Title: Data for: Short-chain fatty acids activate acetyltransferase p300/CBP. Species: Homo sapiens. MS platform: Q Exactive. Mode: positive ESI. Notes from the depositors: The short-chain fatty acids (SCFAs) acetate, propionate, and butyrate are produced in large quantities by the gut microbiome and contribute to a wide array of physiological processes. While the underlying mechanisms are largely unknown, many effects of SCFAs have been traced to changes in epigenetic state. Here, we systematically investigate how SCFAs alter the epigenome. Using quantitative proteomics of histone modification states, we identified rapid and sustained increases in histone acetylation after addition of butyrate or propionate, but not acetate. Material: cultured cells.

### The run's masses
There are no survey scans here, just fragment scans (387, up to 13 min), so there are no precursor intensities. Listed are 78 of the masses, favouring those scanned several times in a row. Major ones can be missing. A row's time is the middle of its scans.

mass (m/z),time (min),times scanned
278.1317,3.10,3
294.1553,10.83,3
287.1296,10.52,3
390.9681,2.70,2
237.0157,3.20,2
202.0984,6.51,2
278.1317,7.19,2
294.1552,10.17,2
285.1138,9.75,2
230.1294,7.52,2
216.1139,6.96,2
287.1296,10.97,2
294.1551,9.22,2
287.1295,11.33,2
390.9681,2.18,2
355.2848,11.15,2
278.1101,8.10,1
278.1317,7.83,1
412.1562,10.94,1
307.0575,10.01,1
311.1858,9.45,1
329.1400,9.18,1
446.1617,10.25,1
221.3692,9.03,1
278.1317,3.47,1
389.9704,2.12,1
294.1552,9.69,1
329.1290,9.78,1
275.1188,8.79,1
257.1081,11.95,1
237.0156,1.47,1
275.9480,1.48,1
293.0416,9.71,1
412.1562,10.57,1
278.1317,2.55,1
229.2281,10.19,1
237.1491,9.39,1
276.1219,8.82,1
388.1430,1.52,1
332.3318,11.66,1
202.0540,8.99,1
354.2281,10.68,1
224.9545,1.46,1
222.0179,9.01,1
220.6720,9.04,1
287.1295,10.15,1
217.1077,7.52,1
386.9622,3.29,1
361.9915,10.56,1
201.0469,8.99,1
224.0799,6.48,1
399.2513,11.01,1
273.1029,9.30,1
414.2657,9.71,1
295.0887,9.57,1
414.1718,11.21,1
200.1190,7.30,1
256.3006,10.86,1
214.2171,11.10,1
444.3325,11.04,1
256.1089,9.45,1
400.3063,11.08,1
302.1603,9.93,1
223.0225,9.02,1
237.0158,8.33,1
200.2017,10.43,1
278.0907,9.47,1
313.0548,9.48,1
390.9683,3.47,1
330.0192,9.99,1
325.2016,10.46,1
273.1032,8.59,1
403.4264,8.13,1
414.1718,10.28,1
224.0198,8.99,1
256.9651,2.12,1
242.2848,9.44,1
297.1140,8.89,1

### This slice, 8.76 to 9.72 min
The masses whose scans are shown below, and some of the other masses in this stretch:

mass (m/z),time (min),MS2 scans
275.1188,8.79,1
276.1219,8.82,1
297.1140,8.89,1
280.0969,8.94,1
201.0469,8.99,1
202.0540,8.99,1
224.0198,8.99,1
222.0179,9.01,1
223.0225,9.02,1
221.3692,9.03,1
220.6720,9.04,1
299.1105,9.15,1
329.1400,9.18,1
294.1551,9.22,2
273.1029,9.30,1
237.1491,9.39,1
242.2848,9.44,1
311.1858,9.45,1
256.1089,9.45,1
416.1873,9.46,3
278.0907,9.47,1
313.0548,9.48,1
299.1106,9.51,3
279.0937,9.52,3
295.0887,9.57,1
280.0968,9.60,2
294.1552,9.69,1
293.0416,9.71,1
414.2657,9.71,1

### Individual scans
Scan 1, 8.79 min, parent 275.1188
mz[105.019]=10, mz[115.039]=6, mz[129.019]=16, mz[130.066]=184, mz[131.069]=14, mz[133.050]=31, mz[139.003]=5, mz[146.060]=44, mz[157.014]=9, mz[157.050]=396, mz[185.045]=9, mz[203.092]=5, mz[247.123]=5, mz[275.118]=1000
By mass alone: 130.066 C9H8N+.

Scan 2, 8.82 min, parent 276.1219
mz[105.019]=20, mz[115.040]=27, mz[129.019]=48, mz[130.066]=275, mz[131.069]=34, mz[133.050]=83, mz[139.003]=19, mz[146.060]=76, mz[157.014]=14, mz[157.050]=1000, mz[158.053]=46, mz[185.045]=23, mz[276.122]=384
Ion formula probably C13H19NNaO4+. Confidence 0.63.
Peak assignments:
  276.122: C13H19NNaO4+ precursor
  146.060: C9H8NO+
  130.066: C9H8N+

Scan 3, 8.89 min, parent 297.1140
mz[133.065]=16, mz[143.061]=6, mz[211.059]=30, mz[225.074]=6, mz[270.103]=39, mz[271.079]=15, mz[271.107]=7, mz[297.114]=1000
Neutral losses: HCN to 270.103. By mass alone: 143.061 C9H7N2+.

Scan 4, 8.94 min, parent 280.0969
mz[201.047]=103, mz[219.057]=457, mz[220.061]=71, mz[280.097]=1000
Ion formula probably C18H16OP+. What was isolated is the M+1 isotope of that ion.

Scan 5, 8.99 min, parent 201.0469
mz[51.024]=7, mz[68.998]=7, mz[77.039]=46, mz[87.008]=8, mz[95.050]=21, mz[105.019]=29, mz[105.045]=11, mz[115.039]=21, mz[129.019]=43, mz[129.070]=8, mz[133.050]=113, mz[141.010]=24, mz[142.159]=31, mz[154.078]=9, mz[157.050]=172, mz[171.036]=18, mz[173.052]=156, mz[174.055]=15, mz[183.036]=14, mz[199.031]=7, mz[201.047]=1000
Ion formula probably C12H10OP+. A better scan would help confirm this.

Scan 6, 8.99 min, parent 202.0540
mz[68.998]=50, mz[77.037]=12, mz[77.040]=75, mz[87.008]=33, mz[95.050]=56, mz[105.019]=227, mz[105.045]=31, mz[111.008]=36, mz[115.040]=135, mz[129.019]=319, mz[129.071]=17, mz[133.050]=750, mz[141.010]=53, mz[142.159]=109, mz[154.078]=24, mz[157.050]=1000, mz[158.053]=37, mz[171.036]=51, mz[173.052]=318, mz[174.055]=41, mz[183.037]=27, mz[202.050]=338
By mass alone: 115.040 C5H7O3+, 95.050 C6H7O+.

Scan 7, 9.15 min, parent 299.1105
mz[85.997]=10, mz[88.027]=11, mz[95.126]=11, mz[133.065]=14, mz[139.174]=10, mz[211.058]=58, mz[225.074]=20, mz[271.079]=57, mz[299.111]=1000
[M+Na]+ of C12H20O7, probably Triethyl citrate, CCOC(=O)CC(O)(CC(=O)OCC)C(=O)OCC. Confidence 0.89.
Peak assignments:
  299.111: C12H20NaO7+ precursor
  271.079: C10H16NaO7+ loss of C2H4
  225.074: C9H14NaO5+ loss of C3H6O2
  211.058: C8H12NaO5+ loss of C4H8O2
  133.065: C9H9O+
Candidates for C12H20O7 [M+Na]+, with the chance of each:
  0.89 Triethyl citrate, CCOC(=O)CC(O)(CC(=O)OCC)C(=O)OCC
  0.11 something else

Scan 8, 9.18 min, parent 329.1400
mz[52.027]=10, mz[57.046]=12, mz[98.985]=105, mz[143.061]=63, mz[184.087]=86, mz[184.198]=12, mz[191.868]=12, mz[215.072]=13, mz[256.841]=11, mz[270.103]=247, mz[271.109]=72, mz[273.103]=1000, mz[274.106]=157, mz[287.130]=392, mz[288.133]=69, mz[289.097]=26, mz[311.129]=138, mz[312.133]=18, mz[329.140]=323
Neutral losses: H2O to 311.129, C2H2O to 287.130. By mass alone: 143.061 C9H7N2+. Ranked ion formulas (unconfirmed): C17H23ClN2NaO+, score 0.14; C12H21N6O3S+, score 0.13.

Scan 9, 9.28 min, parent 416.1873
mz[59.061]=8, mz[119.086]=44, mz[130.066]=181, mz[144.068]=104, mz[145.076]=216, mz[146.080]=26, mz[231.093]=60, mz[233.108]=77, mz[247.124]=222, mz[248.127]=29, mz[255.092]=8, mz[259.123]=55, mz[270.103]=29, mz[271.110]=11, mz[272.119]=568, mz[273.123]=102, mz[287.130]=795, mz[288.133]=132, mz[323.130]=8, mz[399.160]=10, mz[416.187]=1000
By mass alone: 145.076 C9H9N2+, 130.066 C9H8N+, 119.086 C9H11+.

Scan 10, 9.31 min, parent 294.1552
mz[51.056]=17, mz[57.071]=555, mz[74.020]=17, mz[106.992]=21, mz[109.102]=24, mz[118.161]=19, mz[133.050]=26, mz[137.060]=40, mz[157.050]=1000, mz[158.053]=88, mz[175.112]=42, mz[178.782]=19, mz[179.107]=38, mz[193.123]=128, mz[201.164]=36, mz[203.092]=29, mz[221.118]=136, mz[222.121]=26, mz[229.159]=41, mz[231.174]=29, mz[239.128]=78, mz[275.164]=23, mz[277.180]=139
Tentatively Triethyl citrate, CCOC(=O)CC(O)(CC(=O)OCC)C(=O)OCC (C12H20O7, [M+NH4]+). Confidence 0.64.
Peak assignments:
  137.060: C8H9O2+
  57.071: C4H9+
Candidates for C12H20O7 [M+NH4]+, with the chance of each:
  0.64 Triethyl citrate, CCOC(=O)CC(O)(CC(=O)OCC)C(=O)OCC
  0.36 something else

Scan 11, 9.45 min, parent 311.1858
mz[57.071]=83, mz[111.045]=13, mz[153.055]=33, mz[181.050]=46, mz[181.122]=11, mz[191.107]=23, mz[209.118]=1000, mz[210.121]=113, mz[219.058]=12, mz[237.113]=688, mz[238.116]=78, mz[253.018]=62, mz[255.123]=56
Ion C17H27O5+, likely [M+H]+ of C17H26O5; structure open. Confidence 0.82.
Peak assignments:
  255.123: C13H19O5+ loss of C4H8
  237.113: C13H17O4+ loss of C4H10O
  209.118: C12H17O3+ loss of C5H10O2
  181.050: C9H9O4+ loss of C8H18O
  57.071: C4H9+

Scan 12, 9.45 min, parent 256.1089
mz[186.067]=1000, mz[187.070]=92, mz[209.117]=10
Ion formula probably C14H14N3O2+. Confidence 0.70.
Peak assignments:
  186.067: C10H8N3O+ loss of C4H6O

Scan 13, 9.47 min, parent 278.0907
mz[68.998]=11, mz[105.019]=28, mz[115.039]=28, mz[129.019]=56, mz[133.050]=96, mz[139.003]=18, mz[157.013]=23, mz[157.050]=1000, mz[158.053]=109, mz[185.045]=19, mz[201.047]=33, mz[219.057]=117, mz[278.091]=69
Unassigned.

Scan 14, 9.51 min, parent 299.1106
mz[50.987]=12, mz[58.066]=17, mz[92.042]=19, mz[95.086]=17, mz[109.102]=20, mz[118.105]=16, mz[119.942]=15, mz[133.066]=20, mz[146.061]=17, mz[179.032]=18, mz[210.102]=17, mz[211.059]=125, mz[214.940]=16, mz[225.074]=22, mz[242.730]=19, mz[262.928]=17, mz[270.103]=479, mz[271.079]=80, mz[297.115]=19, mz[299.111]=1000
The ion is C12H20NaO7+.

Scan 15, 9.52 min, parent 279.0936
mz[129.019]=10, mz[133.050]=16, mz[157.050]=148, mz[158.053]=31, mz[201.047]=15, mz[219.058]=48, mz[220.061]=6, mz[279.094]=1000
Ion formula probably C18H16OP+.

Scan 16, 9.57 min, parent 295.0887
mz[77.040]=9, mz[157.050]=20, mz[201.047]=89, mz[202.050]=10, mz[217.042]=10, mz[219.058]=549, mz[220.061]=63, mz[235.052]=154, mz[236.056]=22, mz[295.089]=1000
[M+H]+ of C18H15O2P, probably O=P(Oc1ccccc1)(c1ccccc1)c1ccccc1. Confidence 0.74.
Peak assignments:
  295.089: C18H16O2P+ precursor
  219.058: C12H12O2P+ loss of C6H4
Candidates for C18H15O2P [M+H]+, with the chance of each:
  0.74 O=P(Oc1ccccc1)(c1ccccc1)c1ccccc1
  0.26 something else

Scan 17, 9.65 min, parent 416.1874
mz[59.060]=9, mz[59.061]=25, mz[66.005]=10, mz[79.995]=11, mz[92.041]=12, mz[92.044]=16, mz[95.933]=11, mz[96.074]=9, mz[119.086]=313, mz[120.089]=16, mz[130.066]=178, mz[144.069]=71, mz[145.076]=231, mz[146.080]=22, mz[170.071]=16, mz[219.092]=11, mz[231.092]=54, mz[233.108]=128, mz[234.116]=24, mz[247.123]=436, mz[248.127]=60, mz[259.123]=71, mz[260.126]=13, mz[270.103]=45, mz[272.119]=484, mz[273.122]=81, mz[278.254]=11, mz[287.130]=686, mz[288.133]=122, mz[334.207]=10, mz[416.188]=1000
By mass alone: 145.076 C9H9N2+, 130.066 C9H8N+, 119.086 C9H11+.

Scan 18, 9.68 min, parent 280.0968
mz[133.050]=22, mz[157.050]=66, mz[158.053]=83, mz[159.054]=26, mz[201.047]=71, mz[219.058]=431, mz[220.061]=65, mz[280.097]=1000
Ion formula probably C18H16OP+. What was isolated is the M+1 isotope of that ion.

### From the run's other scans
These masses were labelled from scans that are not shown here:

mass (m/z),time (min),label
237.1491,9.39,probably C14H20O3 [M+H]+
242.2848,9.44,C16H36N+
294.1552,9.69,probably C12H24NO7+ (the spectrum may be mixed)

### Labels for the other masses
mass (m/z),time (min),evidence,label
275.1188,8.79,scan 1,unlabelled
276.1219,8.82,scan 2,tentatively C13H19NNaO4+
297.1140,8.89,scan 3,unlabelled
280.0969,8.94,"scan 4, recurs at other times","perhaps an isotope peak of C18H16OP+ (perhaps background, or a peak's tail)"
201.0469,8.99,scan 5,tentatively C12H10OP+
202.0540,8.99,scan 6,unlabelled
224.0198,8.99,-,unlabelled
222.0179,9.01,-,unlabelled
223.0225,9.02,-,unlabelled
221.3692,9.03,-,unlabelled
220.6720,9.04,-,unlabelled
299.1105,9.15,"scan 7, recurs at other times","likely Triethyl citrate, C12H20O7 [M+Na]+, usually a lab contaminant (perhaps background, or a peak's tail)"
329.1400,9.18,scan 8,unlabelled
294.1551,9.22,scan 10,"tentatively Triethyl citrate, C12H20O7 [M+NH4]+, usually a lab contaminant"
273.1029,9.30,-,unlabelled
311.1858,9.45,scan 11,probably C17H26O5 [M+H]+
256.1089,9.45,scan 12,tentatively C14H14N3O2+
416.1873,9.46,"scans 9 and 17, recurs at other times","unlabelled (perhaps background, or a peak's tail)"
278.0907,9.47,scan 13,unlabelled
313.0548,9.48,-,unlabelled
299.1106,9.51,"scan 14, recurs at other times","probably C12H20NaO7+ (perhaps background, or a peak's tail)"
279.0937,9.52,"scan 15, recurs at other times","tentatively C18H16OP+ (perhaps background, or a peak's tail)"
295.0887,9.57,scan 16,"likely O=P(Oc1ccccc1)(c1ccccc1)c1ccccc1, C18H15O2P [M+H]+, usually a lab contaminant"
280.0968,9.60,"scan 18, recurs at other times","perhaps an isotope peak of C18H16OP+ (perhaps background, or a peak's tail)"
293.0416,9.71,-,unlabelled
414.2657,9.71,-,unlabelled